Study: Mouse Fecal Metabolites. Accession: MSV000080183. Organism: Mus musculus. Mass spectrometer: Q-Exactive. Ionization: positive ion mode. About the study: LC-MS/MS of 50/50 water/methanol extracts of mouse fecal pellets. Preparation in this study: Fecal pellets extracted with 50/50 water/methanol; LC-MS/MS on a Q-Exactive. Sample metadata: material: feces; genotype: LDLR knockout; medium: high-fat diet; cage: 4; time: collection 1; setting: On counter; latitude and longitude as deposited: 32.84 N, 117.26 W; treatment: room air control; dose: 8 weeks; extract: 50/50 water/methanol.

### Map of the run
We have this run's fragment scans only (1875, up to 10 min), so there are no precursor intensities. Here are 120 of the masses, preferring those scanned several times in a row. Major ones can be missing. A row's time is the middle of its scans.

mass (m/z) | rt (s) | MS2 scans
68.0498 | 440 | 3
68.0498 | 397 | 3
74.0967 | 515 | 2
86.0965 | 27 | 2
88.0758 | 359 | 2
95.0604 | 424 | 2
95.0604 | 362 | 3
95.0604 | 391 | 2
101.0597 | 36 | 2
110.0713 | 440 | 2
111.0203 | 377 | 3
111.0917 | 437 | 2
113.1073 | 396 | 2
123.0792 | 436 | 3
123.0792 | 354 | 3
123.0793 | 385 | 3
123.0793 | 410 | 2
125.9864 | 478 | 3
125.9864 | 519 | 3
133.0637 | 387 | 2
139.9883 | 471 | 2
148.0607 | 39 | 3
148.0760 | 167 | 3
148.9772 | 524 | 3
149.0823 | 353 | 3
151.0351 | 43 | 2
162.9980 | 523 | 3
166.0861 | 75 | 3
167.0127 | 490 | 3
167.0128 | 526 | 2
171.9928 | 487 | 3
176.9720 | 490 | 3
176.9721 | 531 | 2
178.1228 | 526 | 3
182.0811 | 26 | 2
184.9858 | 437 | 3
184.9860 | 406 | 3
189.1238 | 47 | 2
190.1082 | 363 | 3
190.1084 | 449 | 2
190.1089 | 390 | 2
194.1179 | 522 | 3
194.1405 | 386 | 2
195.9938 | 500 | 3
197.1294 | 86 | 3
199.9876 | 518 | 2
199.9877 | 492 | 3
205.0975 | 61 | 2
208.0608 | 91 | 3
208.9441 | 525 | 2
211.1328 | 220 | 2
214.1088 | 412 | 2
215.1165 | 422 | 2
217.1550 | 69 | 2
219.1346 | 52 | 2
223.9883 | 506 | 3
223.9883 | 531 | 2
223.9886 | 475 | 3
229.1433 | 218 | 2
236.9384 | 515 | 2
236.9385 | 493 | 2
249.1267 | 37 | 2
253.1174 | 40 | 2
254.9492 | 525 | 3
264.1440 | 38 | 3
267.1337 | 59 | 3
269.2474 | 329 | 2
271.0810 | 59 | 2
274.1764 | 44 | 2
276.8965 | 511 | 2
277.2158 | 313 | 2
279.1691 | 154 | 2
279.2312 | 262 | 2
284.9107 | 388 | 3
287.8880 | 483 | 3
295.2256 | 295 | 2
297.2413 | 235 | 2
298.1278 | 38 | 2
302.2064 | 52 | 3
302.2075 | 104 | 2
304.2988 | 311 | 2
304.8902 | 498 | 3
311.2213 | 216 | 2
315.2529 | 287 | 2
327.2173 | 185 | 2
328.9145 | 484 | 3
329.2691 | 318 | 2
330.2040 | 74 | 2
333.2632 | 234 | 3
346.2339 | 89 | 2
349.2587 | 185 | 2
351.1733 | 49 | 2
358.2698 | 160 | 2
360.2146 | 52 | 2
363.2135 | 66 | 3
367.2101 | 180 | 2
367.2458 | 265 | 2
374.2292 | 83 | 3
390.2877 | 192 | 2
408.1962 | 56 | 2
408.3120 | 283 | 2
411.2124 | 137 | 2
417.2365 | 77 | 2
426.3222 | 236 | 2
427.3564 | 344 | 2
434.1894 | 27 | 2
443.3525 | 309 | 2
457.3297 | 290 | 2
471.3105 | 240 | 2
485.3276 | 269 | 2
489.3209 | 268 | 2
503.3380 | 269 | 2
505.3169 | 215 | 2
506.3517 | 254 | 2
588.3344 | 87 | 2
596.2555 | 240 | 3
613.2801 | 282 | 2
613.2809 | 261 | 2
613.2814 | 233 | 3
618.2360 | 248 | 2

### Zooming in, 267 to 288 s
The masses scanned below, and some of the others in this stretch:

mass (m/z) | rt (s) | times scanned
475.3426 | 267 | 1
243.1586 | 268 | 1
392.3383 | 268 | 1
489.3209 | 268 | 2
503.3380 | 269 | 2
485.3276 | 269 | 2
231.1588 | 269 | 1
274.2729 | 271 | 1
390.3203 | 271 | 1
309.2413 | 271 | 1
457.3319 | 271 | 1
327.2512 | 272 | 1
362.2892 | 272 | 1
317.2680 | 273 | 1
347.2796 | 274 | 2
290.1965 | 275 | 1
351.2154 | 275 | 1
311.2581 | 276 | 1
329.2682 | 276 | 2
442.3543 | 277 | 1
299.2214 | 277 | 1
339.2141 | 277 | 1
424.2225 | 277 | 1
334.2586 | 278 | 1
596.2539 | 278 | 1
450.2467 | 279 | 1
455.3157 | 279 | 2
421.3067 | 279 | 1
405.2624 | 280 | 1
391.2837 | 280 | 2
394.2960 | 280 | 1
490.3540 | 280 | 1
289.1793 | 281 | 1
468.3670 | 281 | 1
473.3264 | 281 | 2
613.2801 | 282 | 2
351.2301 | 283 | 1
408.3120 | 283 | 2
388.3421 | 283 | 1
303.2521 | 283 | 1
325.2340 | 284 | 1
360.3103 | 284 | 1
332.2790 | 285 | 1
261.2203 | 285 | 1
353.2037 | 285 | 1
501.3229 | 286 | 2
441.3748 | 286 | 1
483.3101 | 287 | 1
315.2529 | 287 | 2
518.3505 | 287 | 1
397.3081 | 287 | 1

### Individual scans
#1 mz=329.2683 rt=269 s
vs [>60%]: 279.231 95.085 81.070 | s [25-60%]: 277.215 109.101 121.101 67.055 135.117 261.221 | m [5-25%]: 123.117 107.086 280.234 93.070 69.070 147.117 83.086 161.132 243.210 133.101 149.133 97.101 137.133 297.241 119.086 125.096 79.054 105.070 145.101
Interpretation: Level 3: related to the [M+H]+ ion of 8-hydroxy-8-(3-octyloxiran-2-yl)octanoic acid, CCCCCCCCC1OC1C(O)CCCCCCC(=O)O, with +CH2 (+14.0157 Da). Formula C19H36O4, [M+H]+. The scaffold is a hypothesis.
Fragment ions: 79.054 C6H7+; 81.070 C6H9+; 83.086 C6H11+; 93.070 C7H9+; 95.085 C7H11+; 97.101 C7H13+; 105.070 C8H9+; 107.086 C8H11+; 109.101 C8H13+; 119.086 C9H11+; 123.117 C9H15+; 125.096 C8H13O+; 133.101 C10H13+; 135.117 C10H15+; 137.133 C10H17+ (C9H20O4 lost); 145.101 C11H13+; 147.117 C11H15+; 149.133 C11H17+; 161.132 C12H17+; 243.210 C18H27+; 261.221 C18H29O+; 279.231 C18H31O2+

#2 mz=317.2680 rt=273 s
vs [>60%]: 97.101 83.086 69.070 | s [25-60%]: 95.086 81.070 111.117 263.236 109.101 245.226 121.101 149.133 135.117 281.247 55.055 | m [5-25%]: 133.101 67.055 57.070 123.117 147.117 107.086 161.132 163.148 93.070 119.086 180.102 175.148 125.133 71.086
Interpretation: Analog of 8-hydroxy-8-(3-octyloxiran-2-yl)octanoic acid (CCCCCCCCC1OC1C(O)CCCCCCC(=O)O); mass difference +2.0157, +H2. Likely C18H36O4, observed as [M+H]+. The formula is firmer than the structure.
Fragment ions: 81.070 C6H9+; 83.086 C6H11+; 93.070 C7H9+; 95.086 C7H11+; 97.101 C7H13+; 107.086 C8H11+; 109.101 C8H13+; 111.117 C8H15+; 119.086 C9H11+; 123.117 C9H15+; 125.133 C9H17+ (C9H20O4 lost); 133.101 C10H13+; 135.117 C10H15+; 147.117 C11H15+; 149.133 C11H17+; 161.132 C12H17+; 163.148 C12H19+; 245.226 C18H29+; 263.236 C18H31O+ (3 H2O lost); 281.247 C18H33O2+ (2 H2O lost)

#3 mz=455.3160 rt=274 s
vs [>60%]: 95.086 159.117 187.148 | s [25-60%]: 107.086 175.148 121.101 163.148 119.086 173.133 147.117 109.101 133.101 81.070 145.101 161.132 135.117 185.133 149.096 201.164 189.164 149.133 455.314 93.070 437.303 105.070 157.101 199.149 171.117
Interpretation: Level 3: related to the [M+H-H2O]+ ion of Asiatic Acid, CC1CCC2(C(=O)O)CCC3(C)C(=CCC4C5(C)CC(O)C(O)C(C)(CO)C5CCC43C)C2C1C, with -CH4 (-16.0313 Da). Ion formula C29H43O4+. Treat the relationship as a lead only.
Fragment ions: 81.070 C6H9+; 93.070 C7H9+; 95.086 C7H11+; 105.070 C8H9+; 107.086 C8H11+; 109.101 C8H13+; 119.086 C9H11+; 133.101 C10H13+; 135.117 C10H15+; 145.101 C11H13+; 147.117 C11H15+; 149.133 C11H17+; 157.101 C12H13+; 159.117 C12H15+; 161.132 C12H17+; 163.148 C12H19+; 171.117 C13H15+; 173.133 C13H17+; 175.148 C13H19+; 185.133 C14H17+; 187.148 C14H19+; 189.164 C14H21+; 199.149 C15H19+; 201.164 C15H21+; 437.303 C29H41O3+ (H2O lost); 455.314 C29H43O4+ precursor

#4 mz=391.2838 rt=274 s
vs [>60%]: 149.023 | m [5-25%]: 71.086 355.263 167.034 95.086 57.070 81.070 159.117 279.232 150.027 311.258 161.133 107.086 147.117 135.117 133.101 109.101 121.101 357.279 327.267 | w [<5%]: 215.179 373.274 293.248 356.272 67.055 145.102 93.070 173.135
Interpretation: Composition C24H39O4+; not identified further.
Fragment ions: 57.070 C4H9+; 67.055 C5H7+; 71.086 C5H11+; 81.070 C6H9+; 93.070 C7H9+; 95.086 C7H11+; 107.086 C8H11+; 109.101 C8H13+; 133.101 C10H13+; 135.117 C10H15+; 145.102 C11H13+; 147.117 C11H15+; 149.023 C8H5O3+; 159.117 C12H15+; 161.133 C12H17+; 167.034 C8H7O4+; 215.179 C16H23+ (C8H16O4 lost); 279.232 C18H31O2+ (C6H8O2 lost); 293.248 C19H33O2+ (C5H6O2 lost); 311.258 C19H35O3+ (C5H4O lost); 327.267 C23H35O+ (CH2O2 + H2O lost); 355.263 C24H35O2+ (2 H2O lost); 373.274 C24H37O3+ (H2O lost)

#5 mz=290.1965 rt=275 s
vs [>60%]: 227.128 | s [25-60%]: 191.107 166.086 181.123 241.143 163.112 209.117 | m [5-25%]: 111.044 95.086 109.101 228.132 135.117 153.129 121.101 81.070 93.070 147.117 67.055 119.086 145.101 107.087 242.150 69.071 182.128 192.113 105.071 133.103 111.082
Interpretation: C14H28NO5+; most likely C14H24O5 as [M+NH4]+. No structure assigned. A better scan would help confirm this.
Fragment ions: 67.055 C5H7+; 69.071 C5H9+; 81.070 C6H9+; 93.070 C7H9+; 95.086 C7H11+ (C7H17NO5 lost); 105.071 C8H9+; 107.087 C8H11+; 109.101 C8H13+ (C6H15NO5 lost); 111.044 C6H7O2+; 111.082 C7H11O+ (C7H17NO4 lost); 119.086 C9H11+; 135.117 C10H15+; 145.101 C11H13+; 147.117 C11H15+; 163.112 C11H15O+; 181.123 C11H17O2+; 191.107 C12H15O2+; 209.117 C12H17O3+; 227.128 C12H19O4+; 241.143 C13H21O4+

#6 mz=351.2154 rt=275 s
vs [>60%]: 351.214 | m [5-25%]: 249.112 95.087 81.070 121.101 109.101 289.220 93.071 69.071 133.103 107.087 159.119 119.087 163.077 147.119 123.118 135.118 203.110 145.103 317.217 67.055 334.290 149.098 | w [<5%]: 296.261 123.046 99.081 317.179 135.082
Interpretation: Composition C20H31O5+; not identified further. A better scan would help confirm this.
Fragment ions: 67.055 C5H7+; 69.071 C5H9+; 81.070 C6H9+; 93.071 C7H9+; 95.087 C7H11+; 99.081 C6H11O+; 107.087 C8H11+; 109.101 C8H13+; 123.118 C9H15+; 135.082 C9H11O+; 249.112 C14H17O4+ (C6H14O lost); 351.214 C20H31O5+ precursor

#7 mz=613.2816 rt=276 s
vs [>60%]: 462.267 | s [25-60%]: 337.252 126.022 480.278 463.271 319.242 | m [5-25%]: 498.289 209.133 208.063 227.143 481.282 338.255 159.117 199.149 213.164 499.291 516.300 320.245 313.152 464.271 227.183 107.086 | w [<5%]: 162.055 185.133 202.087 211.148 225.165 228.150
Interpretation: Tentatively 3-Sulfocholyltaurine, CC(CCC(=O)NCCS(=O)(=O)O)C1CCC2C3C(O)CC4CC(OS(=O)(=O)O)CCC4(C)C3CC(O)C12C or a related isomer (C26H45NO10S2, [M+NH4]+). Class: Steroids and steroid derivatives.
Fragment ions: 107.086 C8H11+; 126.022 C2H8NO3S+; 159.117 C12H15+; 162.055 C9H8NO2+; 185.133 C14H17+; 199.149 C15H19+; 202.087 C12H12NO2+; 208.063 C7H14NO4S+; 211.148 C16H19+; 213.164 C16H21+; 225.165 C17H21+; 227.143 C16H19O+; 227.183 C14H27S+; 498.289 C23H48NO6S2+ (C3HNO4 lost); 516.300 C26H46NO7S+ (H3NO3S lost)
Ranked candidates for C26H45NO10S2 [M+NH4]+: 3-Sulfocholyltaurine, CC(CCC(=O)NCCS(=O)(=O)O)C1CCC2C3C(O)CC4CC(OS(=O)(=O)O)CCC4(C)C3CC(O)C12C (28%); CC(CCC(=O)NCCS(=O)(=O)O)C1CCC2C3C(OS(=O)(=O)O)CC4CC(O)CCC4(C)C3CC(O)C12C (14%); CC(CCC(=O)NCCS(=O)(=O)O)C1CCC2C3C(O)CC4CC(O)CCC4(C)C3CC(OS(=O)(=O)O)C12C (in silico) (3%); other (55%)

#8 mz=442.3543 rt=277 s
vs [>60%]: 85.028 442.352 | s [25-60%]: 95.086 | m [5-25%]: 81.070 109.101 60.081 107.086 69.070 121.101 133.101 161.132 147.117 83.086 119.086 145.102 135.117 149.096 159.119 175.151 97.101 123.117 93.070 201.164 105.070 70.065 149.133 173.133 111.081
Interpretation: Lipid: CAR 18:1;O (C25H47NO5, [M+H]+). Only the carbons, unsaturation and extra oxygens of the chain are known.
Fragment ions: 60.081 C3H10N+; 69.070 C5H9+; 70.065 C4H8N+; 81.070 C6H9+; 83.086 C6H11+; 85.028 C4H5O2+; 93.070 C7H9+; 95.086 C7H11+; 97.101 C7H13+; 105.070 C8H9+; 107.086 C8H11+; 109.101 C8H13+; 111.081 C7H11O+; 119.086 C9H11+; 123.117 C9H15+; 133.101 C10H13+; 135.117 C10H15+; 145.102 C11H13+; 147.117 C11H15+; 149.096 C10H13O+; 149.133 C11H17+; 161.132 C12H17+; 173.133 C13H17+; 201.164 C15H21+; 442.352 C25H48NO5+ precursor

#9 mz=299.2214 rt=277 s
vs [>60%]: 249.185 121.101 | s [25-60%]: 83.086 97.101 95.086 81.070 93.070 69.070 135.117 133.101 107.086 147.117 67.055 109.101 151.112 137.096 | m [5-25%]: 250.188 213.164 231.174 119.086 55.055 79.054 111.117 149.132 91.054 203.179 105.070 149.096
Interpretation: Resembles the [M+H]+ spectrum of FA 18:2;O (m/z 297.2424); the precursor differs by +O -CH2. Formula C17H30O4, [M+H]+. The scaffold is a hypothesis.
Fragment ions: 55.055 C4H7+; 67.055 C5H7+; 69.070 C5H9+; 79.054 C6H7+; 81.070 C6H9+; 83.086 C6H11+; 91.054 C7H7+; 93.070 C7H9+; 95.086 C7H11+; 97.101 C7H13+; 105.070 C8H9+; 107.086 C8H11+ (C9H20O4 lost); 109.101 C8H13+ (C9H18O4 lost); 111.117 C8H15+ (C9H16O4 lost); 119.086 C9H11+; 133.101 C10H13+; 135.117 C10H15+ (C7H16O4 lost); 137.096 C9H13O+ (C8H18O3 lost); 147.117 C11H15+; 149.096 C10H13O+; 149.132 C11H17+ (C6H14O4 lost); 151.112 C10H15O+ (C7H16O3 lost)

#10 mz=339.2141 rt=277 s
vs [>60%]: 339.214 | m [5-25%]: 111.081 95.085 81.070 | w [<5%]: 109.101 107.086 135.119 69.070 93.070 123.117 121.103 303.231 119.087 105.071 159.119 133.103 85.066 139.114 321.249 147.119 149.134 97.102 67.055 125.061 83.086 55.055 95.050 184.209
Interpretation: C17H32NaO5+; most likely C17H32O5 as [M+Na]+. No structure assigned. Class: Fatty Acyls. This ion alone may not settle the call.
Fragment ions: 55.055 C4H7+; 67.055 C5H7+; 69.070 C5H9+; 81.070 C6H9+; 83.086 C6H11+; 85.066 C5H9O+; 93.070 C7H9+; 95.050 C6H7O+; 95.085 C7H11+; 97.102 C7H13+; 105.071 C8H9+; 107.086 C8H11+; 109.101 C8H13+; 111.081 C7H11O+; 119.087 C9H11+; 123.117 C9H15+; 125.061 C7H9O2+; 339.214 C17H32NaO5+ precursor

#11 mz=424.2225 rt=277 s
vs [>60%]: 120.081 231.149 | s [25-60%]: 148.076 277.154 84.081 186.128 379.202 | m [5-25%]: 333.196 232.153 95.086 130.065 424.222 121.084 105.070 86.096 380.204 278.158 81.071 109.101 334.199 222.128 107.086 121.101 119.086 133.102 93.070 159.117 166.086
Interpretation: C24H30N3O4+; most likely C24H29N3O4 as [M+H]+. No structure assigned. Class: Carboxylic acids and derivatives.
Fragment ions: 81.071 C6H9+; 84.081 C5H10N+; 86.096 C5H12N+; 93.070 C7H9+; 95.086 C7H11+; 105.070 C8H9+; 107.086 C8H11+; 109.101 C8H13+; 119.086 C9H11+; 120.081 C8H10N+; 130.065 C9H8N+; 133.102 C10H13+; 148.076 C9H10NO+; 159.117 C12H15+; 166.086 C9H12NO2+; 186.128 C13H16N+; 222.128 C16H16N+; 231.149 C14H19N2O+ (C10H11NO3 lost); 277.154 C15H21N2O3+ (C9H9NO lost); 333.196 C22H25N2O+ (C2H5NO3 lost); 379.202 C23H27N2O3+ (CH3NO lost); 424.222 C24H30N3O4+ precursor

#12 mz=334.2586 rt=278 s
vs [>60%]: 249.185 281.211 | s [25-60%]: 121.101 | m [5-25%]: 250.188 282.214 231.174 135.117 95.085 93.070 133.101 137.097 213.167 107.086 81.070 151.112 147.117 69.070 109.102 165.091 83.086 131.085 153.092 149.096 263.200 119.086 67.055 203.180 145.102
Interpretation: Comes out with scan 10, and the two masses fit one molecule, C17H32O5, as [M+Na]+ there and [M+NH4]+ here. So this ion is probably C17H36NO5+.
Fragment ions: 67.055 C5H7+; 69.070 C5H9+; 81.070 C6H9+; 83.086 C6H11+; 93.070 C7H9+; 95.085 C7H11+; 107.086 C8H11+; 109.102 C8H13+; 119.086 C9H11+; 131.085 C10H11+; 133.101 C10H13+; 135.117 C10H15+; 137.097 C9H13O+; 145.102 C11H13+; 147.117 C11H15+; 149.096 C10H13O+; 151.112 C10H15O+; 153.092 C9H13O2+; 165.091 C10H13O2+; 203.180 C15H23+; 231.174 C16H23O+; 249.185 C16H25O2+; 263.200 C17H27O2+; 281.211 C17H29O3+ (2 H2O + NH3 lost)

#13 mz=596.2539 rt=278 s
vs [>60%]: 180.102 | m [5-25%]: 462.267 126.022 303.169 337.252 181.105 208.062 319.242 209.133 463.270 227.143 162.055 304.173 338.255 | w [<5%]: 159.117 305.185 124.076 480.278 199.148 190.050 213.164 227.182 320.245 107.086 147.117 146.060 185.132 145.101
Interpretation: Comes out with scan 7, and together they fit one molecule, C26H45NO10S2, as [M+NH4]+ there and [M+H]+ here. That would make the ion C26H46NO10S2+.
Fragment ions: 126.022 C2H8NO3S+; 159.117 C12H15+; 162.055 C9H8NO2+; 180.102 C10H14NO2+; 209.133 C16H17+; 227.143 C16H19O+; 319.242 C24H31+; 337.252 C24H33O+

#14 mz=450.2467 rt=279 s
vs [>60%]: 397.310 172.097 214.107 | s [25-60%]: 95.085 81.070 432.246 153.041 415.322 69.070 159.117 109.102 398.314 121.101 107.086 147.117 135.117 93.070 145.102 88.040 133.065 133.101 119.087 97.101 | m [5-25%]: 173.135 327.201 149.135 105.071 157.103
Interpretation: Small ions: 159.117 C12H15+, 147.117 C11H15+, 145.102 C11H13+, 135.117 C10H15+, 133.101 C10H13+, 109.102 C8H13+, 107.086 C8H11+, 105.071 C8H9+, 97.101 C7H13+, 95.085 C7H11+, 93.070 C7H9+, 88.040 C3H6NO2+, 81.070 C6H9+, 69.070 C5H9+.

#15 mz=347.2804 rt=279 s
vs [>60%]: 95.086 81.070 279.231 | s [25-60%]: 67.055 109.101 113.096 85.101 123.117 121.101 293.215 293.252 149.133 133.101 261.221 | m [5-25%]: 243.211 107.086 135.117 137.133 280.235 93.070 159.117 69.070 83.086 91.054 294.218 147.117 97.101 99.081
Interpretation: C19H39O5+; most likely C19H38O5 as [M+H]+. No structure assigned. Class: Fatty Acyls.
Fragment ions: 67.055 C5H7+; 69.070 C5H9+; 81.070 C6H9+; 83.086 C6H11+; 85.101 C6H13+; 91.054 C7H7+; 93.070 C7H9+; 95.086 C7H11+; 97.101 C7H13+; 99.081 C6H11O+; 107.086 C8H11+; 109.101 C8H13+; 113.096 C7H13O+; 123.117 C9H15+; 133.101 C10H13+; 135.117 C10H15+; 137.133 C10H17+; 147.117 C11H15+; 149.133 C11H17+; 159.117 C12H15+; 243.211 C18H27+; 261.221 C18H29O+; 279.231 C18H31O2+

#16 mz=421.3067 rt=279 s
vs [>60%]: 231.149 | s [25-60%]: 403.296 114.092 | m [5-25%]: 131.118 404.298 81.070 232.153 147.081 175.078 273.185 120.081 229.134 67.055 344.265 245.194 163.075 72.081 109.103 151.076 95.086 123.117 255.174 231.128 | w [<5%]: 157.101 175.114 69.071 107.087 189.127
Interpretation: C24H41N2O4+; most likely C24H40N2O4 as [M+H]+. No structure assigned. A better scan would help confirm this.
Fragment ions: 67.055 C5H7+; 69.071 C5H9+; 72.081 C4H10N+; 81.070 C6H9+; 95.086 C7H11+; 107.087 C8H11+; 109.103 C8H13+; 114.092 C6H12NO+; 120.081 C8H10N+; 123.117 C9H15+; 131.118 C6H15N2O+; 147.081 C10H11O+; 151.076 C9H11O2+; 157.101 C12H13+; 163.075 C10H11O2+; 189.127 C13H17O+; 229.134 C14H17N2O+; 231.149 C14H19N2O+ (C10H22O3 lost); 273.185 C18H25O2+ (C6H16N2O2 lost); 403.296 C24H39N2O3+ (H2O lost)

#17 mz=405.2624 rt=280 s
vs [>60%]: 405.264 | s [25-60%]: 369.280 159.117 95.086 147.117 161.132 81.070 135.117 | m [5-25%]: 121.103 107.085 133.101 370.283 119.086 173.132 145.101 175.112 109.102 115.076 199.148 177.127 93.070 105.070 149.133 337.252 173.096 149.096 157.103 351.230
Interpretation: C24H37O5+; most likely C24H36O5 as [M+H]+. No structure assigned. Class: Steroids and steroid derivatives. A better scan would help confirm this.
Fragment ions: 81.070 C6H9+; 93.070 C7H9+; 95.086 C7H11+; 105.070 C8H9+; 107.085 C8H11+; 109.102 C8H13+; 115.076 C6H11O2+; 119.086 C9H11+; 133.101 C10H13+; 135.117 C10H15+; 145.101 C11H13+; 147.117 C11H15+; 149.096 C10H13O+; 149.133 C11H17+; 159.117 C12H15+; 161.132 C12H17+; 173.096 C12H13O+; 173.132 C13H17+; 175.112 C12H15O+; 177.127 C12H17O+; 199.148 C15H19+; 351.230 C24H31O2+ (3 H2O lost); 405.264 C24H37O5+ precursor
Ranked candidates for C24H36O5 [M+H]+: 7beta-hydroxy-3,12-dioxo-5beta-cholan-24-oate, CC(CCC(=O)O)C1CCC2C3C(O)CC4CC(=O)CCC4(C)C3CC(=O)C12C (10%); 3alpha,12alpha-Dihydroxy-6-oxo-5beta-chol-7-en-24-oic Acid, CC(CCC(=O)O)C1CCC2C3=CC(=O)C4CC(O)CCC4(C)C3CC(O)C21C (3%); other (87%)

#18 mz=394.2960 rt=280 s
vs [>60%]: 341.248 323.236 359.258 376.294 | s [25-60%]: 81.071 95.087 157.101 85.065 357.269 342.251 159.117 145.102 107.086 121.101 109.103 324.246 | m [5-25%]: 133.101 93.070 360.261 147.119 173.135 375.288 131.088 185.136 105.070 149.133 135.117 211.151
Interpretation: Ion formula probably C23H40NO4+. Class: Steroids and steroid derivatives.
Fragment ions: 81.071 C6H9+; 85.065 C5H9O+; 93.070 C7H9+; 95.087 C7H11+; 105.070 C8H9+; 107.086 C8H11+; 109.103 C8H13+; 133.101 C10H13+; 135.117 C10H15+; 145.102 C11H13+; 149.133 C11H17+; 157.101 C12H13+; 159.117 C12H15+; 323.236 C23H31O+; 341.248 C23H33O2+ (2 H2O + NH3 lost); 359.258 C23H35O3+ (H2O + NH3 lost)

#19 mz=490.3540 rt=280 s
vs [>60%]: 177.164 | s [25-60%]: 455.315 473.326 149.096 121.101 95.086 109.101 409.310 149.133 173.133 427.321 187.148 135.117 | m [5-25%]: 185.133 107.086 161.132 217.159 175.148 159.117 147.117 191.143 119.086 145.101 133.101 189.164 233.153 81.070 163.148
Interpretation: Composition C27H49NNaO5+; not identified further. This ion alone may not settle the call.
Fragment ions: 81.070 C6H9+; 95.086 C7H11+; 107.086 C8H11+; 109.101 C8H13+; 119.086 C9H11+; 133.101 C10H13+; 135.117 C10H15+; 145.101 C11H13+; 147.117 C11H15+; 149.096 C10H13O+; 149.133 C11H17+; 159.117 C12H15+; 161.132 C12H17+; 163.148 C12H19+; 173.133 C13H17+; 175.148 C13H19+; 177.164 C13H21+; 185.133 C14H17+; 187.148 C14H19+; 189.164 C14H21+; 191.143 C13H19O+; 217.159 C15H21O+; 233.153 C15H21O2+; 427.321 C26H44NaO3+ (CH5NO2 lost); 473.326 C27H46NaO5+ (NH3 lost)

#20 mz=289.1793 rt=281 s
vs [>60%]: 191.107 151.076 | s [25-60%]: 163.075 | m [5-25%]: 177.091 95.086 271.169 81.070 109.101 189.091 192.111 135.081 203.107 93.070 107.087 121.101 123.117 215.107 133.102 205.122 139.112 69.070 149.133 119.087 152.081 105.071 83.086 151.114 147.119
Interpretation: Composition C18H25O3+; not identified further.
Fragment ions: 69.070 C5H9+; 81.070 C6H9+; 83.086 C6H11+; 93.070 C7H9+ (C11H16O3 lost); 95.086 C7H11+ (C11H14O3 lost); 105.071 C8H9+ (C10H16O3 lost); 107.087 C8H11+ (C10H14O3 lost); 109.101 C8H13+ (C10H12O3 lost); 119.087 C9H11+ (C9H14O3 lost); 123.117 C9H15+ (C9H10O3 lost); 133.102 C10H13+ (C8H12O3 lost); 135.081 C9H11O+ (C9H14O2 lost); 139.112 C9H15O+ (C9H10O2 lost); 149.133 C11H17+ (C7H8O3 lost); 151.076 C9H11O2+ (C9H14O lost); 163.075 C10H11O2+ (C8H14O lost); 177.091 C11H13O2+ (C7H12O lost); 189.091 C12H13O2+ (C6H12O lost); 191.107 C12H15O2+ (C6H10O lost); 203.107 C13H15O2+ (C5H10O lost); 205.122 C13H17O2+ (C5H8O lost); 215.107 C14H15O2+ (C4H10O lost); 271.169 C18H23O2+ (H2O lost)

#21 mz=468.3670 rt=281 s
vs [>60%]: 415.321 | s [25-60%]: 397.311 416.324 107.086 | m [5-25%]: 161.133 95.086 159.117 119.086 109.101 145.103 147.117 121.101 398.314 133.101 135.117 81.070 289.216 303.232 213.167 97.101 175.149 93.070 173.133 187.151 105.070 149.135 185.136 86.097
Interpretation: Likely trihydroxycholestanoic acid, CC(CCCC(C)C1CCC2C3C(O)CC4CC(O)CCC4(C)C3CC(O)C12C)C(=O)O (C27H46O5, [M+NH4]+). Class: Steroids and steroid derivatives.
Fragment ions: 81.070 C6H9+; 93.070 C7H9+; 95.086 C7H11+; 97.101 C7H13+; 105.070 C8H9+; 107.086 C8H11+; 109.101 C8H13+; 119.086 C9H11+; 133.101 C10H13+; 135.117 C10H15+; 147.117 C11H15+; 159.117 C12H15+; 161.133 C12H17+; 173.133 C13H17+; 175.149 C13H19+; 397.311 C27H41O2+; 415.321 C27H43O3+ (2 H2O + NH3 lost)
Ranked candidates for C27H46O5 [M+NH4]+: trihydroxycholestanoic acid, CC(CCCC(C)C1CCC2C3C(O)CC4CC(O)CCC4(C)C3CC(O)C12C)C(=O)O (75%); CC(CCCC(C)C1CC(O)C2C3C(O)CC4CC(O)CCC4(C)C3CCC12C)C(=O)O (3%); other (22%)

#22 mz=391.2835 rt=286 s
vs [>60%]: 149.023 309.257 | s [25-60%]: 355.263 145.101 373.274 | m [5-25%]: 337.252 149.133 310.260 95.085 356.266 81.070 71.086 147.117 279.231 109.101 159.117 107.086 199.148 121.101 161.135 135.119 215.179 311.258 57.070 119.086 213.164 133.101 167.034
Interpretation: Composition C24H39O4+; not identified further. Class: Steroids and steroid derivatives.
Fragment ions: 57.070 C4H9+; 71.086 C5H11+; 81.070 C6H9+; 95.085 C7H11+; 107.086 C8H11+; 109.101 C8H13+; 119.086 C9H11+; 133.101 C10H13+; 145.101 C11H13+; 147.117 C11H15+; 149.023 C8H5O3+; 149.133 C11H17+; 159.117 C12H15+; 167.034 C8H7O4+; 199.148 C15H19+ (C9H20O4 lost); 213.164 C16H21+ (C8H18O4 lost); 215.179 C16H23+ (C8H16O4 lost); 279.231 C18H31O2+ (C6H8O2 lost); 309.257 C23H33+; 311.258 C19H35O3+ (C5H4O lost); 337.252 C24H33O+ (3 H2O lost); 355.263 C24H35O2+ (2 H2O lost); 373.274 C24H37O3+ (H2O lost)

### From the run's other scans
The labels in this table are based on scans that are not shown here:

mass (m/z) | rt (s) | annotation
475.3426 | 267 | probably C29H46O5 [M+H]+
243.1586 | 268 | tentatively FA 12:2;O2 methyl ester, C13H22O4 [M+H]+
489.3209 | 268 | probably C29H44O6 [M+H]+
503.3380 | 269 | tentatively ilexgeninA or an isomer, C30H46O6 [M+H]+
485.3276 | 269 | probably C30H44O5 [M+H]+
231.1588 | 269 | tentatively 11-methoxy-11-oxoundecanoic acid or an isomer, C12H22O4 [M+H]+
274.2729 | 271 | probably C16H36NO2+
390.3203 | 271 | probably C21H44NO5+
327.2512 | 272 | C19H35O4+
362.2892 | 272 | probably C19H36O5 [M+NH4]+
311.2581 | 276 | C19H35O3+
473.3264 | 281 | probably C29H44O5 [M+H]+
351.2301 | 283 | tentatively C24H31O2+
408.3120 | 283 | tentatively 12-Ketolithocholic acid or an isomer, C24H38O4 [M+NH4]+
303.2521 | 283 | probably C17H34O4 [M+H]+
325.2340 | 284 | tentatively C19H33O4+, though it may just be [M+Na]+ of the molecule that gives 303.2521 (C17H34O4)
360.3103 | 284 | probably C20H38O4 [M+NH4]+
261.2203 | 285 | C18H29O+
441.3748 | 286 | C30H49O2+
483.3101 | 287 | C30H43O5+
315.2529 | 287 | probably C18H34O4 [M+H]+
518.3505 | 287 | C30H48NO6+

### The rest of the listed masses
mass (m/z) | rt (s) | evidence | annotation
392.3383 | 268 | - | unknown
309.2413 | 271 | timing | probably [M+H-2H2O]+ of the molecule that gives 362.2892 (C19H36O5)
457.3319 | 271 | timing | probably [M+H-H2O]+ of the molecule that gives 475.3426 (C29H46O5)
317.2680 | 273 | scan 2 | probably C18H36O4 [M+H]+
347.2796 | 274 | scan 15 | probably C19H38O5 [M+H]+
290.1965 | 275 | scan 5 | probably C14H24O5 [M+NH4]+
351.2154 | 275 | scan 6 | probably C20H31O5+
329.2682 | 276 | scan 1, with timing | probably [M+H-H2O]+ of the molecule that gives 347.2796 (C19H38O5)
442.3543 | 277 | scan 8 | CAR 18:1;O, C25H47NO5 [M+H]+
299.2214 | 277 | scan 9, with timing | probably [M+H-H2O]+ of the molecule that gives 334.2586 (C17H32O5)
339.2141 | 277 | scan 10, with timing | probably [M+Na]+ of the molecule that gives 334.2586 (C17H32O5)
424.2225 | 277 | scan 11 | probably C24H29N3O4 [M+H]+
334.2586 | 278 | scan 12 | probably C17H32O5 [M+NH4]+
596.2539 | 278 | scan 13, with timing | probably [M+H]+ of the molecule that gives 613.2801 (tentatively 3-Sulfocholyltaurine or an isomer)
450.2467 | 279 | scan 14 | unknown
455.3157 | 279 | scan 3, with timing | probably [M+H-H2O]+ of the molecule that gives 473.3264 (C29H44O5)
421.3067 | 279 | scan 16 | probably C24H40N2O4 [M+H]+
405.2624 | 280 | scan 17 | probably C24H36O5 [M+H]+
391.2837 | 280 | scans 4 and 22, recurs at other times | C24H39O4+ (perhaps background, or a peak's tail)
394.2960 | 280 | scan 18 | tentatively C23H40NO4+
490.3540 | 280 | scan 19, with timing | probably C27H49NNaO5+, though it may just be [M+NH4]+ of the molecule that gives 473.3264 (C29H44O5)
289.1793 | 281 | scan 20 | C18H25O3+
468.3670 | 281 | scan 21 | likely trihydroxycholestanoic acid, C27H46O5 [M+NH4]+
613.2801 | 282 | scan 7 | tentatively 3-Sulfocholyltaurine or an isomer, C26H45NO10S2 [M+NH4]+
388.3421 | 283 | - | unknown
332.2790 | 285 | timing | probably [M+NH4]+ of the molecule that gives 315.2529 (C18H34O4)
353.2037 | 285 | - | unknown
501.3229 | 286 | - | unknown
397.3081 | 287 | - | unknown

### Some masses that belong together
- At 267 s, 2 masses probably come from one molecule, C29H46O5: 475.3426 [M+H]+ and 457.3319 [M+H-H2O]+.
- At 272 s, 2 masses probably come from one molecule, C19H36O5: 362.2892 [M+NH4]+ and 309.2413 [M+H-2H2O]+.
- At 274 s, 2 masses probably come from one molecule, C19H38O5: 347.2796 [M+H]+ and 329.2682 [M+H-H2O]+.
- At 278 s, 3 masses probably come from one molecule, C17H32O5: 334.2586 [M+NH4]+, 339.2141 [M+Na]+ and 299.2214 [M+H-H2O]+.
- At 281 s, 2 masses probably come from one molecule, C29H44O5: 473.3264 [M+H]+ and 455.3157 [M+H-H2O]+.
- At 282 s, 2 masses probably come from one molecule, tentatively 3-Sulfocholyltaurine or an isomer (C26H45NO10S2): 613.2801 [M+NH4]+ and 596.2539 [M+H]+.
- At 287 s, 2 masses probably come from one molecule, C18H34O4: 315.2529 [M+H]+ and 332.2790 [M+NH4]+.